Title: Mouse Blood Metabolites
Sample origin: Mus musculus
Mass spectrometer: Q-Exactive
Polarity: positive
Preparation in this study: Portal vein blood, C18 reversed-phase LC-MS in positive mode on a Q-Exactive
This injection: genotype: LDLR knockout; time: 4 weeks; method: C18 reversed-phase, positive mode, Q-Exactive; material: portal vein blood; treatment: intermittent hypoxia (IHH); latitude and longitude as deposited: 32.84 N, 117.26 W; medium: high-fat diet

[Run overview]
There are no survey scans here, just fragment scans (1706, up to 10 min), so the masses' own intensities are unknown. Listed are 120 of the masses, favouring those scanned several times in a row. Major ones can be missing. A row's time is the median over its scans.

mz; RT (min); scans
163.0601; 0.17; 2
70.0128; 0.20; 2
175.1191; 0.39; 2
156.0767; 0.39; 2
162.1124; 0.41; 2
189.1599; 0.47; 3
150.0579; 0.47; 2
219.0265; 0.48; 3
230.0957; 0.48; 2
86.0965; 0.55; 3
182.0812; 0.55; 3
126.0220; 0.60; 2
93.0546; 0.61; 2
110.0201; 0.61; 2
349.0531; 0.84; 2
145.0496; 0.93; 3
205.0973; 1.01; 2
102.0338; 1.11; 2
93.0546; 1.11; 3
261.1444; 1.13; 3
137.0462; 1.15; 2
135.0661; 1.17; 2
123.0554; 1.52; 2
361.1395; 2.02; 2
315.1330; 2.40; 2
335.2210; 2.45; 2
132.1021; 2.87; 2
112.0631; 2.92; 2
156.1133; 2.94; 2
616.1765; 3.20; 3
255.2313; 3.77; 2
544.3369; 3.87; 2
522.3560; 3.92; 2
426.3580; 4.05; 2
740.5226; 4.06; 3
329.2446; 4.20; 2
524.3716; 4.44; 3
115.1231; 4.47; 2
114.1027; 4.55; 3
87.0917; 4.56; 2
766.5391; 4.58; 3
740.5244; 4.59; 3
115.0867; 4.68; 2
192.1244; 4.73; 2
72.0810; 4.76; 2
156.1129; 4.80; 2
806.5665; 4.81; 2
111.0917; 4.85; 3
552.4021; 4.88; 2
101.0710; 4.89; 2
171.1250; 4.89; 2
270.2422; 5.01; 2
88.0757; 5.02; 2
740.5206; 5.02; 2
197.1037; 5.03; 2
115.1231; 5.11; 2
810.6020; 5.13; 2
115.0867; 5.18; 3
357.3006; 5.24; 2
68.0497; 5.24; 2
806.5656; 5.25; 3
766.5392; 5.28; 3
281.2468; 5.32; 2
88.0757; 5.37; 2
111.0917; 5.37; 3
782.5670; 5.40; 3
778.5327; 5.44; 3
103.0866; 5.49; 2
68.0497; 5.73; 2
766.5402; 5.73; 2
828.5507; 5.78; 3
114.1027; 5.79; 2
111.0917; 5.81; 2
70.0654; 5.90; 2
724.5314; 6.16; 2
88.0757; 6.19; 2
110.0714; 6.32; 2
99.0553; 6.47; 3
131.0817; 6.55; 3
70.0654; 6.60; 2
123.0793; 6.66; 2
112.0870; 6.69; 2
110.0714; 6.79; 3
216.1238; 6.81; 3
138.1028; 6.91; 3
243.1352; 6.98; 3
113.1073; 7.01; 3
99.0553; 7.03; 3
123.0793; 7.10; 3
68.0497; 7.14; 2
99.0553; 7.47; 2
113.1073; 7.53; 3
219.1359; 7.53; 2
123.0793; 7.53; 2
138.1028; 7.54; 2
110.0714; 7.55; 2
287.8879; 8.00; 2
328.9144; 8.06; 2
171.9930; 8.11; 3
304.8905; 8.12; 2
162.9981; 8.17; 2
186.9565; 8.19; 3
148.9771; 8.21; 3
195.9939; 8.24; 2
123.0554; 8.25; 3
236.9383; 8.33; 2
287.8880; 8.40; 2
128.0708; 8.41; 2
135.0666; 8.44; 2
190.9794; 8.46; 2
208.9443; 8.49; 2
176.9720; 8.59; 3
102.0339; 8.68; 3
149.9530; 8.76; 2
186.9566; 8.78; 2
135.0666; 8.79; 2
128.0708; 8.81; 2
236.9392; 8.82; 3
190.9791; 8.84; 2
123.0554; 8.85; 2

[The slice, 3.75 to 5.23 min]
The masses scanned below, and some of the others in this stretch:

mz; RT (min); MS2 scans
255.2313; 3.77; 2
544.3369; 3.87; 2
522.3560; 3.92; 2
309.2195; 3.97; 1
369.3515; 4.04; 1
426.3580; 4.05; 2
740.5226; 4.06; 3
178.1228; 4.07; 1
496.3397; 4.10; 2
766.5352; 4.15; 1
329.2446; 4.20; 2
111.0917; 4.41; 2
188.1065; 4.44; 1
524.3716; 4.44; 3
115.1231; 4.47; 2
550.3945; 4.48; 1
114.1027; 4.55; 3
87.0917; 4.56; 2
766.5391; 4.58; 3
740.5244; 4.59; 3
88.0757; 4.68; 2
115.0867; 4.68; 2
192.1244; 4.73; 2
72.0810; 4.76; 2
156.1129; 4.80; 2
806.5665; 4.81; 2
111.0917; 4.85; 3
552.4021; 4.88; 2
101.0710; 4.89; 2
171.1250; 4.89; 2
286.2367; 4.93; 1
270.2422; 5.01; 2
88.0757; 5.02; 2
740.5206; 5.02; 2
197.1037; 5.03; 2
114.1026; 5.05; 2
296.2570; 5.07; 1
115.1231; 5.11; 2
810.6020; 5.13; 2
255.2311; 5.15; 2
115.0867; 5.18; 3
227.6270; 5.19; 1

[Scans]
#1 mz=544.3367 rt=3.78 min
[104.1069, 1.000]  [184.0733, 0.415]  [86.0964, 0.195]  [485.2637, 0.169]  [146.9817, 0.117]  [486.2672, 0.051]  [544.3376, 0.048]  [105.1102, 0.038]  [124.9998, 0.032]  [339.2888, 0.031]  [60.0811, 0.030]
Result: [M+Na]+ of C26H52NO7P. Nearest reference: LPC 18:1; the fit is partial. Compound class: lysophosphatidylcholine.
Assigned peaks:
  86.0964 = C5H12N+
  104.1069 = C5H14NO+
  146.9817 = C2H5NaO4P+
  485.2637 = C23H43NaO7P+ (loss of C3H9N)
  544.3376 = C26H52NNaO7P+ (precursor)

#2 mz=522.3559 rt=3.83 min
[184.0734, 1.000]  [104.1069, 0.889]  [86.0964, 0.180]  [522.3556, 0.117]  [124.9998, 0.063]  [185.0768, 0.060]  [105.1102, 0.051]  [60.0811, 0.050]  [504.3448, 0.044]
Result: Comes out with scan 1, and the two masses fit one molecule, C26H52NO7P, as [M+Na]+ there and [M+H]+ here. lysophosphatidylcholine; LPC 18:1; C26H52NO7P; [M+H]+.
Assigned peaks:
  60.0811 = C3H10N+
  86.0964 = C5H12N+
  104.1069 = C5H14NO+
  124.9998 = C2H6O4P+
  184.0734 = C5H15NO4P+
  504.3448 = C26H51NO6P+ (loss of H2O)
  522.3556 = C26H53NO7P+ (precursor)

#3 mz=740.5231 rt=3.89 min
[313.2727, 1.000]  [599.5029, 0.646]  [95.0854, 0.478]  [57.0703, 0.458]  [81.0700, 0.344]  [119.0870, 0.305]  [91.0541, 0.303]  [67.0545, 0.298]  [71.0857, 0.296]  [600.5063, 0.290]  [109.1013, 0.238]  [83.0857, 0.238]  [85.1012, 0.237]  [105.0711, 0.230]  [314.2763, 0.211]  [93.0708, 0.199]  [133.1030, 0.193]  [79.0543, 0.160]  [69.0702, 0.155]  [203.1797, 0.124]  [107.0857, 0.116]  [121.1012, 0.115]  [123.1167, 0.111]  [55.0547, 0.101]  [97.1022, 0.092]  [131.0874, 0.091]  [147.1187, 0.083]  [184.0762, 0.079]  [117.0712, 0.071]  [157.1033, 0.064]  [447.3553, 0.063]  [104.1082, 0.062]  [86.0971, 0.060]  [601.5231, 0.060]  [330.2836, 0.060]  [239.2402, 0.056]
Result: The ion is C41H75NO8P+. Likely class: Glycerophospholipids.
Assigned peaks:
  55.0547 = C4H7+
  57.0703 = C4H9+
  67.0545 = C5H7+
  69.0702 = C5H9+
  71.0857 = C5H11+
  79.0543 = C6H7+
  81.0700 = C6H9+
  83.0857 = C6H11+
  85.1012 = C6H13+
  86.0971 = C5H12N+
  91.0541 = C7H7+
  93.0708 = C7H9+
  95.0854 = C7H11+
  97.1022 = C7H13+
  107.0857 = C8H11+
  109.1013 = C8H13+
  121.1012 = C9H13+
  123.1167 = C9H15+
  184.0762 = C12H10NO+
  203.1797 = C15H23+
  313.2727 = C19H37O3+
  599.5029 = C39H67O4+
  601.5231 = C39H69O4+

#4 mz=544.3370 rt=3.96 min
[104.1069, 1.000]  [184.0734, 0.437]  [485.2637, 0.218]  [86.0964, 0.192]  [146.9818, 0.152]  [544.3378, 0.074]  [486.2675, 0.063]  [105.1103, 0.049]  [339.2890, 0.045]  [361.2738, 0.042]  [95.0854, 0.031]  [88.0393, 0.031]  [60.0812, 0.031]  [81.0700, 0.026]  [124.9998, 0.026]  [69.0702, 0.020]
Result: Elutes with scan 2, and together they fit one molecule, C26H52NO7P, as [M+H]+ there and [M+Na]+ here. C26H52NO7P, [M+Na]+: LPC 18:1 or an isomer (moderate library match). Class: lysophosphatidylcholine.
Assigned peaks:
  81.0700 = C6H9+
  86.0964 = C5H12N+
  95.0854 = C7H11+
  104.1069 = C5H14NO+
  146.9818 = C2H5NaO4P+
  485.2637 = C23H43NaO7P+ (loss of C3H9N)
  544.3378 = C26H52NNaO7P+ (precursor)

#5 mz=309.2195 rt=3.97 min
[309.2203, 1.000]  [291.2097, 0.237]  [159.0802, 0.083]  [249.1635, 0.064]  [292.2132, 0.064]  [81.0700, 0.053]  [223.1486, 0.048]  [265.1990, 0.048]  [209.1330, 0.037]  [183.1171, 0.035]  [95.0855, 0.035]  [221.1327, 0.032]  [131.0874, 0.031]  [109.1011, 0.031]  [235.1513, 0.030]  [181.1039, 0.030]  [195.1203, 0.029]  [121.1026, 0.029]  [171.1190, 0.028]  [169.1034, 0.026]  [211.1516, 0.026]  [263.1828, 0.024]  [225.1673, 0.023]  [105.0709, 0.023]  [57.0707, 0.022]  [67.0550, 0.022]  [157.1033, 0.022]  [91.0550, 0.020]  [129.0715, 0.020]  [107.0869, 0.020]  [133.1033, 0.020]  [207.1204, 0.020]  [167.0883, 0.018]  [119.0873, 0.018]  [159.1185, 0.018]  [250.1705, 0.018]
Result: Best ion formula, uncertain: C22H29O+. This spectrum alone may not be enough to confirm it.
Assigned peaks:
  57.0707 = C4H9+
  67.0550 = C5H7+
  81.0700 = C6H9+
  91.0550 = C7H7+
  95.0855 = C7H11+
  105.0709 = C8H9+
  109.1011 = C8H13+
  159.0802 = C11H11O+
  183.1171 = C14H15+
  209.1330 = C16H17+
  221.1327 = C17H17+ (loss of C5H12O)
  223.1486 = C17H19+ (loss of C5H10O)
  249.1635 = C19H21+ (loss of C3H8O)
  291.2097 = C22H27+ (loss of H2O)
  309.2203 = C22H29O+ (precursor)

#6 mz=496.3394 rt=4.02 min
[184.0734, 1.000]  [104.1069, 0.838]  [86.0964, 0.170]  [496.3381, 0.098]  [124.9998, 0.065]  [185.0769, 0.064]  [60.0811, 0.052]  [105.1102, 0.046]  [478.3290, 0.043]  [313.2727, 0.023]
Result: LPC 16:0, C24H50NO7P, [M+H]+; lysophosphatidylcholine by its class-specific fragments.
Assigned peaks:
  60.0811 = C3H10N+
  86.0964 = C5H12N+
  104.1069 = C5H14NO+
  124.9998 = C2H6O4P+
  184.0734 = C5H15NO4P+
  478.3290 = C24H49NO6P+ (loss of H2O)
  496.3381 = C24H51NO7P+ (precursor)

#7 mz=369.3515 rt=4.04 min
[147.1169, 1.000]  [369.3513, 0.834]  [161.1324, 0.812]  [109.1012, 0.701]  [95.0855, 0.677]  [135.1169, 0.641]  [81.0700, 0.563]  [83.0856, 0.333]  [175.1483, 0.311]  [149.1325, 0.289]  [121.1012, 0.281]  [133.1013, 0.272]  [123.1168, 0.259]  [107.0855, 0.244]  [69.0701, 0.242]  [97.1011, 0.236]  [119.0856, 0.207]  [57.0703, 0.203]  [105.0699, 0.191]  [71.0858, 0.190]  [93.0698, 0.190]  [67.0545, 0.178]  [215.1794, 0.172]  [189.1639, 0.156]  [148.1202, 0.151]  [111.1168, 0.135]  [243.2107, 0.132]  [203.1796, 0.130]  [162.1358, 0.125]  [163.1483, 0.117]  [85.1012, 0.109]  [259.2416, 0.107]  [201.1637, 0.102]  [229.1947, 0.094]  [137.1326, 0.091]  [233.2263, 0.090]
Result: The ion is C27H45+. Likely class: Steroids and steroid derivatives.
Assigned peaks:
  57.0703 = C4H9+
  67.0545 = C5H7+
  69.0701 = C5H9+
  71.0858 = C5H11+
  81.0700 = C6H9+
  83.0856 = C6H11+
  85.1012 = C6H13+
  93.0698 = C7H9+
  95.0855 = C7H11+
  97.1011 = C7H13+
  105.0699 = C8H9+
  107.0855 = C8H11+
  109.1012 = C8H13+
  111.1168 = C8H15+
  119.0856 = C9H11+
  121.1012 = C9H13+
  123.1168 = C9H15+
  133.1013 = C10H13+
  135.1169 = C10H15+
  137.1326 = C10H17+
  147.1169 = C11H15+
  149.1325 = C11H17+
  161.1324 = C12H17+
  163.1483 = C12H19+
  175.1483 = C13H19+
  189.1639 = C14H21+
  201.1637 = C15H21+
  203.1796 = C15H23+
  215.1794 = C16H23+
  229.1947 = C17H25+
  233.2263 = C17H29+
  243.2107 = C18H27+
  259.2416 = C19H31+
  369.3513 = C27H45+ (precursor)

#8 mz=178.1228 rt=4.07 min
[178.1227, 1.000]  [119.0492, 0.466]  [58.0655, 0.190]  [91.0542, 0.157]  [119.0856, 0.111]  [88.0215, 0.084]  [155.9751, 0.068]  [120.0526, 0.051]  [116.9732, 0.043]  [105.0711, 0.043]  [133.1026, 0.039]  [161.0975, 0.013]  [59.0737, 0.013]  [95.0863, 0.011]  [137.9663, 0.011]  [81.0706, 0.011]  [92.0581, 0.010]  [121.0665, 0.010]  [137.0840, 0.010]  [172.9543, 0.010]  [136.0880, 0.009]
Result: The ion is C11H16NO+.
Possible structures for C11H16NO [M]+ (probability):
  (3-formylphenyl)methyl-trimethylazanium, C[N+](C)(C)Cc1cccc(C=O)c1 (0.34)
  (2-formylphenyl)methyl-trimethylazanium, C[N+](C)(C)Cc1ccccc1C=O (0.27)
  trimethyl(phenacyl)azanium, C[N+](C)(C)CC(=O)c1ccccc1 (0.16)
  (4-formylphenyl)methyl-trimethylazanium, C[N+](C)(C)Cc1ccc(C=O)cc1 (0.04)
  other (0.19)
Assigned peaks:
  58.0655 = C3H8N+
  91.0542 = C7H7+ (loss of C4H9NO)
  119.0492 = C8H7O+ (loss of C3H9N)
  119.0856 = C9H11+ (loss of C2H5NO)
  178.1227 = C11H16NO+ (precursor)

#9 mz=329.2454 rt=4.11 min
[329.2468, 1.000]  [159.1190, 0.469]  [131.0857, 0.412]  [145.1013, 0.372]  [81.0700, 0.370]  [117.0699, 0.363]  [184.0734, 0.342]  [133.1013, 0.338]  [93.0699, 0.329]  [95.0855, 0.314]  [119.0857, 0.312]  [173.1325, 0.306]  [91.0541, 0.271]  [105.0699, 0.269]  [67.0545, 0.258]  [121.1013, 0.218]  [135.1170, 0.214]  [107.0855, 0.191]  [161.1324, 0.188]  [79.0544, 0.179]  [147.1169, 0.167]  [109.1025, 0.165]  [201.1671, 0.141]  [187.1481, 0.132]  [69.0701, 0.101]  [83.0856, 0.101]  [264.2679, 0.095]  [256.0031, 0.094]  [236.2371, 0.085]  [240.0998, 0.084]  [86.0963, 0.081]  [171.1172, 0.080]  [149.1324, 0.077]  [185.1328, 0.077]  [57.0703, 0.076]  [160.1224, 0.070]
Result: [M+H]+ of FA 22:6, C22H32O2; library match, given at the level the spectrum supports. Compound class: fatty acid.
Assigned peaks:
  67.0545 = C5H7+
  69.0701 = C5H9+
  79.0544 = C6H7+
  81.0700 = C6H9+
  91.0541 = C7H7+
  93.0699 = C7H9+
  95.0855 = C7H11+
  105.0699 = C8H9+
  107.0855 = C8H11+
  117.0699 = C9H9+
  119.0857 = C9H11+
  121.1013 = C9H13+
  131.0857 = C10H11+
  133.1013 = C10H13+
  135.1170 = C10H15+
  145.1013 = C11H13+
  147.1169 = C11H15+
  149.1324 = C11H17+
  161.1324 = C12H17+
  171.1172 = C13H15+
  173.1325 = C13H17+
  185.1328 = C14H17+
  187.1481 = C14H19+
  329.2468 = C22H33O2+ (precursor)

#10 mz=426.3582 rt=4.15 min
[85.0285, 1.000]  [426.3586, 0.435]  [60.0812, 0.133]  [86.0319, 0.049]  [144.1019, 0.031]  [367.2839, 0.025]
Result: The ion is C25H48NO4+. Likely class: Fatty Acyls.
Assigned peaks:
  60.0812 = C3H10N+
  85.0285 = C4H5O2+
  426.3586 = C25H48NO4+ (precursor)

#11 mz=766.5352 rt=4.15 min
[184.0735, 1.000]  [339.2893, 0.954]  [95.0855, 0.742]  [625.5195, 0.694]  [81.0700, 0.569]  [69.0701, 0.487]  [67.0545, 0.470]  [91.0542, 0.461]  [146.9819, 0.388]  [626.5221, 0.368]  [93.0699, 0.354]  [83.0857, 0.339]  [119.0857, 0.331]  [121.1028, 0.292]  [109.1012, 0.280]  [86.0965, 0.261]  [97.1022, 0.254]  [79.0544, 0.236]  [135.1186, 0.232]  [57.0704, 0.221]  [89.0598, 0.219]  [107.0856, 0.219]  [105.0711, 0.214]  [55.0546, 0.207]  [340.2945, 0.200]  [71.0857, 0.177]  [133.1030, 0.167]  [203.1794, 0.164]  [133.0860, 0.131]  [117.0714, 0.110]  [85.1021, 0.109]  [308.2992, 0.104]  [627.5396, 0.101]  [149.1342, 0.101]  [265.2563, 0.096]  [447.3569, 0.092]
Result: The ion is C43H77NO8P+. Likely class: Glycerophospholipids.
Assigned peaks:
  55.0546 = C4H7+
  57.0704 = C4H9+
  67.0545 = C5H7+
  69.0701 = C5H9+
  71.0857 = C5H11+
  79.0544 = C6H7+
  81.0700 = C6H9+
  83.0857 = C6H11+
  85.1021 = C6H13+
  86.0965 = C5H12N+
  91.0542 = C7H7+
  93.0699 = C7H9+
  95.0855 = C7H11+
  97.1022 = C7H13+
  107.0856 = C8H11+
  109.1012 = C8H13+
  119.0857 = C9H11+
  184.0735 = C5H15NO4P+
  203.1794 = C15H23+
  339.2893 = C21H39O3+
  625.5195 = C41H69O4+

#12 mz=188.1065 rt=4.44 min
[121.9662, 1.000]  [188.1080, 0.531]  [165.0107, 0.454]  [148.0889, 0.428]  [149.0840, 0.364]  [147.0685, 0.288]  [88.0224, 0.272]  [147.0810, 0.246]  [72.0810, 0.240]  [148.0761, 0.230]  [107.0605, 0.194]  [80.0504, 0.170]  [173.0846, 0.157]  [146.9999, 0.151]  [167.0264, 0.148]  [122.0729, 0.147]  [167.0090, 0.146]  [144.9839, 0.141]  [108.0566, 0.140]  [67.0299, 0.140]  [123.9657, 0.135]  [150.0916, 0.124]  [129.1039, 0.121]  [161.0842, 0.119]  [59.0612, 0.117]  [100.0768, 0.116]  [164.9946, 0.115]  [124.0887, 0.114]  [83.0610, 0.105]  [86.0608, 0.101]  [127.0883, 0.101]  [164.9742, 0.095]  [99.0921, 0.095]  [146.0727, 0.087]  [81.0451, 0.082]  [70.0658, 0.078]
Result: By mass alone: 100.0768 C5H10NO+, 86.0608 C4H8NO+, 80.0504 C5H6N+, 72.0810 C4H10N+, 70.0658 C4H8N+. No formula scored well. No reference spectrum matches.

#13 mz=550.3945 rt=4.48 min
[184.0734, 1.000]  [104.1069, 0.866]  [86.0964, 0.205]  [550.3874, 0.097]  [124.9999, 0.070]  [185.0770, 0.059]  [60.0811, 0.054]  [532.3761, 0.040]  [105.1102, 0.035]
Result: By mass alone: 104.1069 C5H14NO+, 86.0964 C5H12N+, 60.0811 C3H10N+. Often a marker: 104.1069 (choline); isomers are possible. No formula scored well. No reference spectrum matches.

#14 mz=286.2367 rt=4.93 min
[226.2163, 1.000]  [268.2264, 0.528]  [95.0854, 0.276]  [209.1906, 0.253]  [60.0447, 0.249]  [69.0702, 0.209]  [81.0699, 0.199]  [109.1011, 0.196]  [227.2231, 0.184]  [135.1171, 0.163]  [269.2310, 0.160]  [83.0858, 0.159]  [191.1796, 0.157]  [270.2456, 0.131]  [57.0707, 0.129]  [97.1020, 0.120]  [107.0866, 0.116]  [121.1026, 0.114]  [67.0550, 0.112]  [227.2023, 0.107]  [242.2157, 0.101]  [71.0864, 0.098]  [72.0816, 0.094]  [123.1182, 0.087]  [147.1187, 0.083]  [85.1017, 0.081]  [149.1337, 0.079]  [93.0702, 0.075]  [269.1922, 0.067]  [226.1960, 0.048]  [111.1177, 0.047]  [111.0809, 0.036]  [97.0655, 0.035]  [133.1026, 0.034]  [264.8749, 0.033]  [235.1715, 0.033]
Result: C16H32NO3+; most likely C16H31NO3 as [M+H]+. No structure assigned.
Possible structures for C16H31NO3 [M+H]+ (probability):
  14-acetamidotetradecanoic acid, CC(=O)NCCCCCCCCCCCCCC(=O)O (0.12)
  other (0.88)
Assigned peaks:
  57.0707 = C4H9+
  60.0447 = C2H6NO+
  67.0550 = C5H7+
  69.0702 = C5H9+
  71.0864 = C5H11+
  72.0816 = C4H10N+
  81.0699 = C6H9+
  83.0858 = C6H11+
  85.1017 = C6H13+
  93.0702 = C7H9+
  95.0854 = C7H11+
  97.1020 = C7H13+
  107.0866 = C8H11+
  109.1011 = C8H13+
  111.1177 = C8H15+
  135.1171 = C10H15+
  191.1796 = C14H23+
  209.1906 = C14H25O+ (loss of C2H7NO2)
  226.2163 = C14H28NO+ (loss of C2H4O2)
  268.2264 = C16H30NO2+ (loss of H2O)

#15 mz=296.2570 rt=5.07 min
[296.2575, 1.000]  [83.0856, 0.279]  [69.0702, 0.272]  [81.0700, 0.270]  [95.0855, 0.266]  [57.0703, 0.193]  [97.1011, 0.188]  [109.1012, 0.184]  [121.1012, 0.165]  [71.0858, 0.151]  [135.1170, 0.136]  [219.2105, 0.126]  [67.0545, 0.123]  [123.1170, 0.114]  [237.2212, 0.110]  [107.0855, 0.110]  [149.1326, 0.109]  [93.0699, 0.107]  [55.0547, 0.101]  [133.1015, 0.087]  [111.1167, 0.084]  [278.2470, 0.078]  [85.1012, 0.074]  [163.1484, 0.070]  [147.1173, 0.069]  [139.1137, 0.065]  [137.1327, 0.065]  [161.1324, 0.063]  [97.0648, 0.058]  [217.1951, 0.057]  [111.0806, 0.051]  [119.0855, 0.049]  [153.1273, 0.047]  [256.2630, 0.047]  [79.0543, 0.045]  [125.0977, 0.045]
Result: Best ion formula, uncertain: C18H34NO2+.
Assigned peaks:
  55.0547 = C4H7+
  57.0703 = C4H9+
  67.0545 = C5H7+
  69.0702 = C5H9+
  71.0858 = C5H11+
  79.0543 = C6H7+
  81.0700 = C6H9+
  83.0856 = C6H11+
  85.1012 = C6H13+
  93.0699 = C7H9+
  95.0855 = C7H11+
  97.0648 = C6H9O+
  97.1011 = C7H13+
  107.0855 = C8H11+
  109.1012 = C8H13+
  111.0806 = C7H11O+
  111.1167 = C8H15+
  119.0855 = C9H11+
  121.1012 = C9H13+
  123.1170 = C9H15+
  133.1015 = C10H13+
  135.1170 = C10H15+
  137.1327 = C10H17+
  147.1173 = C11H15+
  149.1326 = C11H17+
  153.1273 = C10H17O+
  161.1324 = C12H17+
  163.1484 = C12H19+
  217.1951 = C16H25+
  219.2105 = C16H27+ (loss of C2H7NO2)
  237.2212 = C16H29O+ (loss of C2H5NO)
  278.2470 = C18H32NO+ (loss of H2O)
  296.2575 = C18H34NO2+ (precursor)

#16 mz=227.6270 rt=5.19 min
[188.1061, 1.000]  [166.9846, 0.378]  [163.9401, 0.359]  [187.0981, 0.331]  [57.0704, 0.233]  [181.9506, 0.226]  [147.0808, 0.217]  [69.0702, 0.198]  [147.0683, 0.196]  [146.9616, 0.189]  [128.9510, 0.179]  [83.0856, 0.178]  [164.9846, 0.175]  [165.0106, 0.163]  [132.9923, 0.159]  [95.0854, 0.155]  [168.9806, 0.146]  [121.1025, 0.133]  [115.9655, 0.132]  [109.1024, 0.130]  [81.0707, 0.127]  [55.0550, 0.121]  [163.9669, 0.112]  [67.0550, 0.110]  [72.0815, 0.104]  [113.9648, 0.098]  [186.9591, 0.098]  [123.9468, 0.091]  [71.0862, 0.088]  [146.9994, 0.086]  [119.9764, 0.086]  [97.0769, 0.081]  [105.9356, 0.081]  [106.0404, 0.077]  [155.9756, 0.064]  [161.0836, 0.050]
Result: No formula scored well. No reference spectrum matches.

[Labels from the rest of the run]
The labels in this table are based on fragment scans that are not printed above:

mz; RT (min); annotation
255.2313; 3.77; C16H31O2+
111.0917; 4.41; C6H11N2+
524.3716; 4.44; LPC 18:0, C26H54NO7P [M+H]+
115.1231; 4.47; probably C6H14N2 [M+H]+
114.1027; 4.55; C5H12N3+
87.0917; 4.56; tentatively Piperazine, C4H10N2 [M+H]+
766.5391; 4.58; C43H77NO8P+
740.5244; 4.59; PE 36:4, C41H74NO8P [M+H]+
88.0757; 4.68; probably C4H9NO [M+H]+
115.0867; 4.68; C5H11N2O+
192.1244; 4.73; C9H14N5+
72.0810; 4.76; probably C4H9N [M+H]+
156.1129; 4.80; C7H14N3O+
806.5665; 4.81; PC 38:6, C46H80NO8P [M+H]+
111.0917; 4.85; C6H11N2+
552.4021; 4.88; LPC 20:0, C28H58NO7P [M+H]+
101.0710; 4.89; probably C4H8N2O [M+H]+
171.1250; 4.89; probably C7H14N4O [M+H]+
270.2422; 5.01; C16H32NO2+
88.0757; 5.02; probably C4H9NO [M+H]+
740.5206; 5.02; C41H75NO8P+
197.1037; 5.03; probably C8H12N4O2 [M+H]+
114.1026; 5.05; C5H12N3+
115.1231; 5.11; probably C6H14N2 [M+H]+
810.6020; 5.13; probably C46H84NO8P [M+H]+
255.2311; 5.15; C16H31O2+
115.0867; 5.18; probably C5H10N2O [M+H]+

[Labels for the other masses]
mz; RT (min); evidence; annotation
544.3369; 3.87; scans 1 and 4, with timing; probably [M+Na]+ of the molecule that gives 522.3560 (LPC 18:1)
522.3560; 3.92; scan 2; LPC 18:1, C26H52NO7P [M+H]+
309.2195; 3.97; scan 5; tentatively C22H29O+
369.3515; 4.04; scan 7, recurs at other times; C27H45+ (perhaps background, or a peak's tail)
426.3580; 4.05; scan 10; C25H48NO4+
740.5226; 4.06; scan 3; C41H75NO8P+
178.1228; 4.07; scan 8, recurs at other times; C11H16NO+ (perhaps background, or a peak's tail)
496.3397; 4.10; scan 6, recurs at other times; LPC 16:0, C24H50NO7P [M+H]+ (perhaps background, or a peak's tail)
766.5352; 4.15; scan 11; C43H77NO8P+
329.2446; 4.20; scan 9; putatively FA 22:6, C22H32O2 [M+H]+
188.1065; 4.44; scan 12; not assigned
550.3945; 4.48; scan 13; not assigned
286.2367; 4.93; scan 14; probably C16H31NO3 [M+H]+
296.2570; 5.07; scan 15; tentatively C18H34NO2+
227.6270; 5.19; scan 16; not assigned

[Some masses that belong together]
- At 3.92 min, 2 masses probably come from one molecule, LPC 18:1 (C26H52NO7P): 522.3560 [M+H]+ and 544.3369 [M+Na]+.